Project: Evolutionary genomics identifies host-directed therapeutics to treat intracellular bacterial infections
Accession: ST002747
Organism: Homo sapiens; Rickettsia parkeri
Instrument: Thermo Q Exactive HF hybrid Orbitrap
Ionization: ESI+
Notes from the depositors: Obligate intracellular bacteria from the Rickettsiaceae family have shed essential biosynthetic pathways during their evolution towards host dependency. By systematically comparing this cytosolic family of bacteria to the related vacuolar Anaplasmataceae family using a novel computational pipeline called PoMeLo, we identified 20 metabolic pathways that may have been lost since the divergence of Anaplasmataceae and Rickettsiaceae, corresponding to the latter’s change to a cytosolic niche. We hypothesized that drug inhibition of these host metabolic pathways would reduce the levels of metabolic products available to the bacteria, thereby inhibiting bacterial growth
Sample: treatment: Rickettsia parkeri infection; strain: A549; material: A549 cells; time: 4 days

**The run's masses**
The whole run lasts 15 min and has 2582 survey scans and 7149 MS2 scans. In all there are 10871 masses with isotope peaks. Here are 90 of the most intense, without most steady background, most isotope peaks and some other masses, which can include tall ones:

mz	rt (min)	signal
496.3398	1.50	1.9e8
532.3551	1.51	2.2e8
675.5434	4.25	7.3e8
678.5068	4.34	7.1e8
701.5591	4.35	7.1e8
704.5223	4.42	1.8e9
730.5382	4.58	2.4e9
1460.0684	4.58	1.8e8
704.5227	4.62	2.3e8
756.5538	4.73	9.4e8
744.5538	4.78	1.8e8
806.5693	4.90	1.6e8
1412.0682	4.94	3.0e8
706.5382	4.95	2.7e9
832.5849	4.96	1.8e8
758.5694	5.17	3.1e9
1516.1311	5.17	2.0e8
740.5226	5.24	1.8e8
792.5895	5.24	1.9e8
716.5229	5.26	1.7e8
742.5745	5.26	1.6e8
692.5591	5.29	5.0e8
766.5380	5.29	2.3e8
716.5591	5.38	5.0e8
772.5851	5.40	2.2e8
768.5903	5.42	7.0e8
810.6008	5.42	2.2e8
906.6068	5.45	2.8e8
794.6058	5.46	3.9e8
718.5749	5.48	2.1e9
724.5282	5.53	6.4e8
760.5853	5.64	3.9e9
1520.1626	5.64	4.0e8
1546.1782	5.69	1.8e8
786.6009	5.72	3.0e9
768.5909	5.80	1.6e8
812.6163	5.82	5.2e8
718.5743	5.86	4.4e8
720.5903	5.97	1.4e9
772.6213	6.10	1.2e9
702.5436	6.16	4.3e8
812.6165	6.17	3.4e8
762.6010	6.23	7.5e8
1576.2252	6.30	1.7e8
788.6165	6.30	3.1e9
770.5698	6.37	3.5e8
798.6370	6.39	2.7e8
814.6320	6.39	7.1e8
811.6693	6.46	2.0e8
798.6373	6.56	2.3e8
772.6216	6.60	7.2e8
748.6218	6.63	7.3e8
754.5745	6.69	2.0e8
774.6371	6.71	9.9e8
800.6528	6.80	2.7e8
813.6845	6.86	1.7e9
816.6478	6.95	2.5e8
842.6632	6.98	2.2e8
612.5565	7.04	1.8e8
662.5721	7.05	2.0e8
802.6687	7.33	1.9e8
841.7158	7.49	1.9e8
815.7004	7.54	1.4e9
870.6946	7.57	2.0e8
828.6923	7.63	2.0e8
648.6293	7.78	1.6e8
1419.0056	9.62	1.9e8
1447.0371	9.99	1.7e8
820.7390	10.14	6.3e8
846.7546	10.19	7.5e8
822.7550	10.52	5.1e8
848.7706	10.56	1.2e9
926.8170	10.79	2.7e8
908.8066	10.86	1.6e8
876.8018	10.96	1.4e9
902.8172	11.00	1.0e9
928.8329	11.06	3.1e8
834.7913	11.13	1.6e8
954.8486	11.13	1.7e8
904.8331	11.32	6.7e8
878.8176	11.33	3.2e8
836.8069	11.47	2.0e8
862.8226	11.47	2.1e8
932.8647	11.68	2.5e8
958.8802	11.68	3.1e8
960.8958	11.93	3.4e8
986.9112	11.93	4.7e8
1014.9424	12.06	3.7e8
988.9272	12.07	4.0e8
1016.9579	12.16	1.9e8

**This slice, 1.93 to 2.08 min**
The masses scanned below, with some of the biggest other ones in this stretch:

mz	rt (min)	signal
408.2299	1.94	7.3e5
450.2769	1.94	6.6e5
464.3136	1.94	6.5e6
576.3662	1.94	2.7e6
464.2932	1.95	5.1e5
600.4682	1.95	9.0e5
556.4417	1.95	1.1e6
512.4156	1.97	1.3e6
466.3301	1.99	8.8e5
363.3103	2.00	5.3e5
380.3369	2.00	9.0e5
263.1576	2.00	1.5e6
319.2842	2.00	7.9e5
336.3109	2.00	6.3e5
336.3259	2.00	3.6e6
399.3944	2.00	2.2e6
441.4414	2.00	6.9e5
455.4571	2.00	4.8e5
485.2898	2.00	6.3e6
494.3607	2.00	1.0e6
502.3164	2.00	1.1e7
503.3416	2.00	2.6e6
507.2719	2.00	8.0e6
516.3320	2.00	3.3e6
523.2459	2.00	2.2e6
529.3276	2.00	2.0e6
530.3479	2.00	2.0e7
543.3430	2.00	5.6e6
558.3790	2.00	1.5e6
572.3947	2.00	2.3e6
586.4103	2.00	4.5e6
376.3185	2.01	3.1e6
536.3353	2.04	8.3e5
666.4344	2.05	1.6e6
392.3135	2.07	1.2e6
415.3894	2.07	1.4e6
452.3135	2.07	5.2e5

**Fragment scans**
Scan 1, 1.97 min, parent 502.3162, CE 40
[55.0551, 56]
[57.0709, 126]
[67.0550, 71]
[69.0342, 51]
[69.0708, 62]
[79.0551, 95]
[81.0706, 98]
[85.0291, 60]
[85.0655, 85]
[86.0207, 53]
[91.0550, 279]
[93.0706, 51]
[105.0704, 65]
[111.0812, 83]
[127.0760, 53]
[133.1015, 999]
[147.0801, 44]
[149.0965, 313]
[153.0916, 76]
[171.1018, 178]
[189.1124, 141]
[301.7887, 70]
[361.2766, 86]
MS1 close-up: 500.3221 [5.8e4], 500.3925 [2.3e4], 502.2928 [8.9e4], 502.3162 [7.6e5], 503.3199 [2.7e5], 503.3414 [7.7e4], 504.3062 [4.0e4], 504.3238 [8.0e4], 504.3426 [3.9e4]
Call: Likely CCCc1ccc(C2OC(C(O)CO)C3OC(c4ccc(CCC)cc4)OC(CCC)C3O2)cc1 (C29H40O6, [M+NH4]+). Confidence 0.79. Likely class: Benzene and substituted derivatives.
Ranked candidates for C29H40O6 [M+NH4]+:
CCCc1ccc(C2OC(C(O)CO)C3OC(c4ccc(CCC)cc4)OC(CCC)C3O2)cc1, p=0.79
not listed, p=0.21
Peak assignments:
361.2766: C23H37O3+
189.1124: C9H17O4+
171.1018: C9H15O3+
153.0916: C9H13O2+
149.0965: C10H13O+
133.1015: C10H13+
127.0760: C7H11O2+
111.0812: C7H11O+
105.0704: C8H9+
93.0706: C7H9+
91.0550: C7H7+ benzyl/tropylium
85.0655: C5H9O+
85.0291: C4H5O2+
81.0706: C6H9+
79.0551: C6H7+
69.0708: C5H9+
69.0342: C4H5O+
67.0550: C5H7+
57.0709: C4H9+
55.0551: C4H7+

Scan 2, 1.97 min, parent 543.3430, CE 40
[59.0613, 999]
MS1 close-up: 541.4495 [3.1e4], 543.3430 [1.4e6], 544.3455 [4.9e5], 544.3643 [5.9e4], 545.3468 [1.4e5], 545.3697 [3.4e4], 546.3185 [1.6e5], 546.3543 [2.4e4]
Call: The ion is C31H47N2O6+. This ion alone may not settle the call. Confidence 0.92.
Peak assignments:
59.0613: C2H7N2+

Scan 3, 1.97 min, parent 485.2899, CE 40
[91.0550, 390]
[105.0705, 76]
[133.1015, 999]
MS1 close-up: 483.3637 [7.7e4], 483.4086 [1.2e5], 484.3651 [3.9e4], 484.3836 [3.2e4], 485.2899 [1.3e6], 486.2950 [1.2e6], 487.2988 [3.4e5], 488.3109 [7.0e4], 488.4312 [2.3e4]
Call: Elutes with scan 1, and together they fit one molecule, C29H40O6, as [M+NH4]+ there and [M+H]+ here. [M+H]+ of C29H40O6; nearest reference CCCc1ccc(C2OC(C(O)CO)C3OC(c4ccc(CCC)cc4)OC(CCC)C3O2)cc1, or a close isomer. Belongs to Benzenoids > Benzene and substituted derivatives.
Peak assignments:
133.1015: C10H13+
105.0705: C8H9+
91.0550: C7H7+

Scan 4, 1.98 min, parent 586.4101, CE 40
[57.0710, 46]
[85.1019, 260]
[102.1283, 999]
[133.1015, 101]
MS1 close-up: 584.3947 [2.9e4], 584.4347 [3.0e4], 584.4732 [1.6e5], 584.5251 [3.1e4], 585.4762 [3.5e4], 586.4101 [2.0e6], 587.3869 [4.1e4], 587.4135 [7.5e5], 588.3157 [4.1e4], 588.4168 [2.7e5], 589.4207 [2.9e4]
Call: By mass alone: 102.1283 C6H16N+, 85.1019 C6H13+.

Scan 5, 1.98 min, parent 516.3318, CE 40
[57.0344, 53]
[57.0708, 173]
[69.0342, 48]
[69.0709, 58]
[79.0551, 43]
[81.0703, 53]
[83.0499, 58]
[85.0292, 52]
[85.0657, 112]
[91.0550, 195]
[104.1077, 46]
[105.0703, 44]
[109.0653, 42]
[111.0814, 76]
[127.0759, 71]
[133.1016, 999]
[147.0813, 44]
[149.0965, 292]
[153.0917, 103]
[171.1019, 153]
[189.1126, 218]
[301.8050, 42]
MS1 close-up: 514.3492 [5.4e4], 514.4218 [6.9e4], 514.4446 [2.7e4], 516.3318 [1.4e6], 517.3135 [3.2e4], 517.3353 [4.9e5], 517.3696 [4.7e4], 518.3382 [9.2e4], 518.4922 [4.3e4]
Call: C30H46NO6+; most likely C30H42O6 as [M+NH4]+. No structure assigned. Confidence 0.74.
Peak assignments:
189.1126: C9H17O4+
171.1019: C9H15O3+
153.0917: C9H13O2+
149.0965: C10H13O+
147.0813: C10H11O+
133.1016: C10H13+
127.0759: C7H11O2+
111.0814: C7H11O+
109.0653: C7H9O+
105.0703: C8H9+
91.0550: C7H7+
85.0657: C5H9O+
85.0292: C4H5O2+
83.0499: C5H7O+
81.0703: C6H9+
79.0551: C6H7+
69.0709: C5H9+
69.0342: C4H5O+
57.0708: C4H9+
57.0344: C3H5O+

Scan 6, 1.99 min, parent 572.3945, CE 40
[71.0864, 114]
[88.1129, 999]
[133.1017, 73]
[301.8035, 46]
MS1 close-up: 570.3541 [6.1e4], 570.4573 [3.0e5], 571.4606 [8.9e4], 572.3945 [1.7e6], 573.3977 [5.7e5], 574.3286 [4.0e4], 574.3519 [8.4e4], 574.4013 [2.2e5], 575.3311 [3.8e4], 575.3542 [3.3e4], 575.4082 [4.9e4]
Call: Formula only (level 4): ion C34H54NO6+; adduct uncertain.
Peak assignments:
133.1017: C10H13+
71.0864: C5H11+

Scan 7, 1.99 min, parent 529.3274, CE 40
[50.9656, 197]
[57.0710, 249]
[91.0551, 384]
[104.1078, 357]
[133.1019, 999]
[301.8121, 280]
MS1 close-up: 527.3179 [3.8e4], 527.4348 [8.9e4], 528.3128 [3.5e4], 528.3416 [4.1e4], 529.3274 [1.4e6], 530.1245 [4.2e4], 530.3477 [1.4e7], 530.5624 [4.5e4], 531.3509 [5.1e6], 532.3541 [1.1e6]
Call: Ion formula probably C26H51NaO7P+. This ion alone may not settle the call. Confidence 0.79.
Peak assignments:
133.1019: C10H13+
91.0551: C7H7+
57.0710: C4H9+

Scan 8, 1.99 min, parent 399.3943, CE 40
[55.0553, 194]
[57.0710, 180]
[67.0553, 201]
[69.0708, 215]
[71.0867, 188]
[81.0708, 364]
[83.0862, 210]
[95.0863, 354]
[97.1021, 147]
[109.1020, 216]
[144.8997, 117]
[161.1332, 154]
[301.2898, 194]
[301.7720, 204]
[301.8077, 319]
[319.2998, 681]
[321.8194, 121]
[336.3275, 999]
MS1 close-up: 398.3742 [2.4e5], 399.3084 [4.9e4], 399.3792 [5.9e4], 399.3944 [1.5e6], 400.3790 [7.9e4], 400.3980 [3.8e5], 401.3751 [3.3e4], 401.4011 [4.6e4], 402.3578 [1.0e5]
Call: Ion formula probably C24H51N2O2+. This scan alone may not settle the call. Confidence 0.78.
Peak assignments:
336.3275: C22H42NO+
161.1332: C12H17+
109.1020: C8H13+
97.1021: C7H13+
95.0863: C7H11+
83.0862: C6H11+
81.0708: C6H9+
71.0867: C5H11+
69.0708: C5H9+
67.0553: C5H7+
57.0710: C4H9+
55.0553: C4H7+

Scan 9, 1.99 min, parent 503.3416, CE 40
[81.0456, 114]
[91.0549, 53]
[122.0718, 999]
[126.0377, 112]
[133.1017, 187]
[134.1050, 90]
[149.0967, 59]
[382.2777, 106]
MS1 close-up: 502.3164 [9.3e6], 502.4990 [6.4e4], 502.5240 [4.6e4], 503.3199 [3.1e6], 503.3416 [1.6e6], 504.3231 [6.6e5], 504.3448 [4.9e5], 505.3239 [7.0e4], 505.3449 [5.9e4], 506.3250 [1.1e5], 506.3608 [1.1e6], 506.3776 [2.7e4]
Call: C28H47N4O2S+; most likely C28H47N4O2S as [M]+. No structure assigned. Confidence 0.92. Likely class: Diazines.
Ranked candidates for C28H47N4O2S [M]+:
CCCCCCCCCCCCCCCC(=O)OCCc1sc[n+](Cc2cnc(C)nc2N)c1C (in silico), p=0.12
CCCCCCCCCCCCCCCC(=O)Nc1nc(C)ncc1C[n+]1csc(CCO)c1C (in silico), p=0.05
not listed, p=0.83
Peak assignments:
382.2777: C25H36NO2+
149.0967: C10H13O+
133.1017: C10H13+
126.0377: C6H8NS+
122.0718: C6H8N3+
91.0549: C7H7+
81.0456: C4H5N2+

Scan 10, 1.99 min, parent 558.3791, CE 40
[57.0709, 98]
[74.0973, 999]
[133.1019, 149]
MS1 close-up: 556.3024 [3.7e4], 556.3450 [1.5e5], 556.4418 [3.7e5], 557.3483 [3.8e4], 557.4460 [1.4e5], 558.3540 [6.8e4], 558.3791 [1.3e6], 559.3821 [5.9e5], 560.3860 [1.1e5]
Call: Tentative formulas, best first: C33H52NO6+ 0.86. If C33H52NO6+: assigned product ions: 133.1019 C10H13+, 57.0709 C4H9+.

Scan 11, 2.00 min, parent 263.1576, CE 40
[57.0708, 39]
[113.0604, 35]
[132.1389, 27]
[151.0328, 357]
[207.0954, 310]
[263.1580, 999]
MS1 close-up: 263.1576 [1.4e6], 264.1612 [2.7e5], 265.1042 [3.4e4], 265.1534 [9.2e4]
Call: C15H23N2S+; most likely C15H22N2S as [M+H]+. No structure assigned. Confidence 0.92.
Ranked candidates for C15H22N2S [M+H]+:
N,N-dibutyl-1,3-benzothiazol-2-amine, CCCCN(CCCC)c1nc2ccccc2s1, p=0.20
N,N-bis(2-methylpropyl)-1,3-benzothiazol-2-amine, CC(C)CN(CC(C)C)c1nc2ccccc2s1, p=0.05
not listed, p=0.75
Peak assignments:
263.1580: precursor
207.0954: C11H15N2S+ loss of C4H8
151.0328: C7H7N2S+
57.0708: C4H9+

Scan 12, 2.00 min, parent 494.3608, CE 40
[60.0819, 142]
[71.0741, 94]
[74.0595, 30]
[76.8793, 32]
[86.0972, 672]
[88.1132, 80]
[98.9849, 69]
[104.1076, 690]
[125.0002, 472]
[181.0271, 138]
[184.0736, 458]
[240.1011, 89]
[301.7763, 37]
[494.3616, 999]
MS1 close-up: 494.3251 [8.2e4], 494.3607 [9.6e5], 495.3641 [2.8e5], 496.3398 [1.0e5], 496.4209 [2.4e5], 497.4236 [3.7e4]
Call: [M+H]+ of LPC O-17:1, C25H52NO6P. Confidence 0.98.
Peak assignments:
494.3616: precursor
240.1011: C8H19NO5P+
184.0736: C5H15NO4P+
181.0271: C5H10O5P+
125.0002: C2H6O4P+
104.1076: C5H14NO+
98.9849: H4O4P+
88.1132: C5H14N+
86.0972: C5H12N+
60.0819: C3H10N+

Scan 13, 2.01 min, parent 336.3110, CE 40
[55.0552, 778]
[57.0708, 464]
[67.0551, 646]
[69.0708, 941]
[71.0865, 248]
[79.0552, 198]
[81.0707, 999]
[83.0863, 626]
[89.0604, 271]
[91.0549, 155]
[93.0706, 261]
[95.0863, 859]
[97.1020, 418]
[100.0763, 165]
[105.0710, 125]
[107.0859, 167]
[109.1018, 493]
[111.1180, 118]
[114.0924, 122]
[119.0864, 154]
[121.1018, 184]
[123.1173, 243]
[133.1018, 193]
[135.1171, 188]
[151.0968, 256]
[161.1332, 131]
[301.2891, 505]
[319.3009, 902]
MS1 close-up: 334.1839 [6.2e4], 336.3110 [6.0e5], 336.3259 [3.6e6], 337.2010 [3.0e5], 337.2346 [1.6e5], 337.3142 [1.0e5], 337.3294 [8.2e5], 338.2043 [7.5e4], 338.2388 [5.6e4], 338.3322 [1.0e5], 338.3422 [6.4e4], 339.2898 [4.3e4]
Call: C18H42NO4+; most likely C18H38O4 as [M+NH4]+. No structure assigned. Confidence 0.77. The spectrum may be mixed.
Peak assignments:
161.1332: C12H17+
151.0968: C6H15O4+
135.1171: C10H15+
133.1018: C10H13+
123.1173: C9H15+
121.1018: C9H13+
119.0864: C9H11+
111.1180: C8H15+
109.1018: C8H13+
107.0859: C8H11+
105.0710: C8H9+
97.1020: C7H13+
95.0863: C7H11+
93.0706: C7H9+
91.0549: C7H7+
83.0863: C6H11+
81.0707: C6H9+
79.0552: C6H7+
71.0865: C5H11+
69.0708: C5H9+
67.0551: C5H7+
57.0708: C4H9+
55.0552: C4H7+

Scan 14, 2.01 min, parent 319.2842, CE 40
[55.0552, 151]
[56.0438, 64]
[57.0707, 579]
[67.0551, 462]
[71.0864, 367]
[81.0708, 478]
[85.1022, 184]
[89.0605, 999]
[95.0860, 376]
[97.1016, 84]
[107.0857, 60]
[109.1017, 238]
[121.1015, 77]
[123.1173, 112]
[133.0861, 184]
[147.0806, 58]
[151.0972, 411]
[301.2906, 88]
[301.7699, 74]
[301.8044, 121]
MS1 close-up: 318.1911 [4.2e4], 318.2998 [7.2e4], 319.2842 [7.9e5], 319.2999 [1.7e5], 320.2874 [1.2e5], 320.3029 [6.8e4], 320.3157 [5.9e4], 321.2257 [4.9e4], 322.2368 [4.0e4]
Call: Elutes with scan 13, and together they fit one molecule, C18H38O4, as [M+NH4]+ there and [M+H]+ here. C18H38O4, [M+H]+: Triethylene Glycol Monododecyl Ether or an isomer (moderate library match). C(COCCO)OCCOCCCCCCCCCCCC Branching and double-bond position are not determined by this spectrum.
Peak assignments:
151.0972: C6H15O4+
97.1016: C7H13+
85.1022: C6H13+
71.0864: C5H11+
57.0707: C4H9+

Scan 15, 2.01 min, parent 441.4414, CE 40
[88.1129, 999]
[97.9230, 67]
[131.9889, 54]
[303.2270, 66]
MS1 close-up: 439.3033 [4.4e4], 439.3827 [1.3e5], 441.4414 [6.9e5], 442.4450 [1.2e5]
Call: Ion formula probably C27H57N2O2+. Confidence 0.52.
Peak assignments:
88.1129: C5H14N+

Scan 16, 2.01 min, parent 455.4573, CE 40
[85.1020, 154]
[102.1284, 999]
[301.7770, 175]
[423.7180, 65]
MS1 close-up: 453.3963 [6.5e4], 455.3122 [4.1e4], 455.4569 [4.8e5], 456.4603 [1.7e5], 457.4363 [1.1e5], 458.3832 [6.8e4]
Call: Ion formula probably C28H59N2O2+. Confidence 0.59.
Peak assignments:
102.1284: C6H16N+
85.1020: C6H13+

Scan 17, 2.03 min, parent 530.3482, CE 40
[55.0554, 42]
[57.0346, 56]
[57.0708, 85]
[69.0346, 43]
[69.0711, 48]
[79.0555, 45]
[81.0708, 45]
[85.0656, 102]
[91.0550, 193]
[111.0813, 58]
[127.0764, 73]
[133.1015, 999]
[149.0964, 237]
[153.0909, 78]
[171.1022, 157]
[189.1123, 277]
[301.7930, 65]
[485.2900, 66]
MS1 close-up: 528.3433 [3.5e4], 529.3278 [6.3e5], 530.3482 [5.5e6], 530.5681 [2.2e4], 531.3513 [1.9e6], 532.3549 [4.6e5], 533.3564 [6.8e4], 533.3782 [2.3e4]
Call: C31H48NO6+; most likely C31H44O6 as [M+NH4]+. No structure assigned. Confidence 0.90. Likely class: Benzene and substituted derivatives.
Peak assignments:
171.1022: C9H15O3+
149.0964: C10H13O+
133.1015: C10H13+
127.0764: C7H11O2+
111.0813: C7H11O+
91.0550: C7H7+
85.0656: C5H9O+
81.0708: C6H9+
79.0555: C6H7+
69.0711: C5H9+
69.0346: C4H5O+
57.0708: C4H9+
57.0346: C3H5O+
55.0554: C4H7+

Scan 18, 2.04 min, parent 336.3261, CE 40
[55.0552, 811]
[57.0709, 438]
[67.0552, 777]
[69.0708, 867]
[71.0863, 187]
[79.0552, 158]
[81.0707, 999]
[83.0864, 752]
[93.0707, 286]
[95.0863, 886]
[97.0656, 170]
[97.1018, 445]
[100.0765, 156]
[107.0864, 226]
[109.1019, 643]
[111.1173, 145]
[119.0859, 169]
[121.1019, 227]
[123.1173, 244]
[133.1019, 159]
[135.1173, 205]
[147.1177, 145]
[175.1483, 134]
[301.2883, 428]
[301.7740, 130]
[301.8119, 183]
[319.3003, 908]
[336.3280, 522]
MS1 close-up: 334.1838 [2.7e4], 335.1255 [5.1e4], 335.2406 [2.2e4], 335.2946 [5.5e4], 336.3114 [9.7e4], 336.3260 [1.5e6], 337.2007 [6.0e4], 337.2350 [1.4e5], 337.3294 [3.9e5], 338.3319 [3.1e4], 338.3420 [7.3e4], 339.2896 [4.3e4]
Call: A weak lead: FA 22:2 amide, C22H41NO, [M+H]+. Confidence 0.92.
Peak assignments:
336.3280: precursor
175.1483: C13H19+
147.1177: C11H15+
135.1173: C10H15+
133.1019: C10H13+
123.1173: C9H15+
121.1019: C9H13+
119.0859: C9H11+
111.1173: C8H15+
109.1019: C8H13+
107.0864: C8H11+
100.0765: C5H10NO+
97.1018: C7H13+
97.0656: C6H9O+
95.0863: C7H11+
93.0707: C7H9+
83.0864: C6H11+
81.0707: C6H9+
79.0552: C6H7+
71.0863: C5H11+
69.0708: C5H9+
67.0552: C5H7+
57.0709: C4H9+
55.0552: C4H7+

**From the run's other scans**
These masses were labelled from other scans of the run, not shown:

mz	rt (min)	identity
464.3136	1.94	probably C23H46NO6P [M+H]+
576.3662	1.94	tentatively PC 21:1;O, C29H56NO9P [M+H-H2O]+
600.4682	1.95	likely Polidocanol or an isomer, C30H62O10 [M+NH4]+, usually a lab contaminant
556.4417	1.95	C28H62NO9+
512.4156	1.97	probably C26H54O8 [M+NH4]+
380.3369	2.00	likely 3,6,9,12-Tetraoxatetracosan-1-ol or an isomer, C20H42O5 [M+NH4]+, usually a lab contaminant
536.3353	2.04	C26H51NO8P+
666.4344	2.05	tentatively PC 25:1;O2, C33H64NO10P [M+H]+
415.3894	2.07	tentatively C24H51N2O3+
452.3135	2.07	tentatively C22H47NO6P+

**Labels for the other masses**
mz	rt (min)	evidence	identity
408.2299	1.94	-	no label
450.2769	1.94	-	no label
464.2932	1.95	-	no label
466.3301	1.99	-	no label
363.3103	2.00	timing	probably [M+H]+ of the molecule that gives 380.3369 (likely 3,6,9,12-Tetraoxatetracosan-1-ol or an isomer), usually a lab contaminant
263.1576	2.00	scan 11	probably C15H22N2S [M+H]+
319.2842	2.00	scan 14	tentatively Triethylene Glycol Monododecyl Ether or an isomer, C18H38O4 [M+H]+, usually a lab contaminant
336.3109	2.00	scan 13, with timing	probably [M+NH4]+ of the molecule that gives 319.2842 (tentatively Triethylene Glycol Monododecyl Ether or an isomer), usually a lab contaminant
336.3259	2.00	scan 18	tentatively FA 22:2 amide, C22H41NO [M+H]+, usually a lab contaminant
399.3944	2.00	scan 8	tentatively C24H51N2O2+
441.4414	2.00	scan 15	tentatively C27H57N2O2+
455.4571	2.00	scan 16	tentatively C28H59N2O2+
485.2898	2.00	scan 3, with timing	probably [M+H]+ of the molecule that gives 502.3164 (C29H40O6)
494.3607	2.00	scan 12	LPC O-17:1, C25H52NO6P [M+H]+
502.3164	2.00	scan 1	likely CCCc1ccc(C2OC(C(O)CO)C3OC(c4ccc(CCC)cc4)OC(CCC)C3O2)cc1, C29H40O6 [M+NH4]+
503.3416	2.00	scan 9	probably C28H47N4O2S [M]+
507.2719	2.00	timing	probably [M+Na]+ of the molecule that gives 502.3164 (C29H40O6)
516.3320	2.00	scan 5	probably C30H42O6 [M+NH4]+
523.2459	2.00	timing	probably [M+K]+ of the molecule that gives 502.3164 (C29H40O6)
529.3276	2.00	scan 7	tentatively C26H51NaO7P+
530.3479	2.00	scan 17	probably C31H44O6 [M+NH4]+
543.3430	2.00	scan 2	probably C31H47N2O6+
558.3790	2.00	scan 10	no label
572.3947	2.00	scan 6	C34H54NO6+
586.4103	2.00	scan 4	no label
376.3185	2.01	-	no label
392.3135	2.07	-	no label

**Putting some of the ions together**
- At 2.00 min, 2 masses probably come from one molecule, likely 3,6,9,12-Tetraoxatetracosan-1-ol or an isomer (C20H42O5), usually a lab contaminant: 380.3369 [M+NH4]+ and 363.3103 [M+H]+.
- At 2.00 min, 4 masses probably come from one molecule, likely CCCc1ccc(C2OC(C(O)CO)C3OC(c4ccc(CCC)cc4)OC(CCC)C3O2)cc1 (C29H40O6): 502.3164 [M+NH4]+, 485.2898 [M+H]+, 507.2719 [M+Na]+ and 523.2459 [M+K]+.
- At 2.00 min, 2 masses probably come from one molecule, tentatively Triethylene Glycol Monododecyl Ether or an isomer (C18H38O4), usually a lab contaminant: 319.2842 [M+H]+ and 336.3109 [M+NH4]+.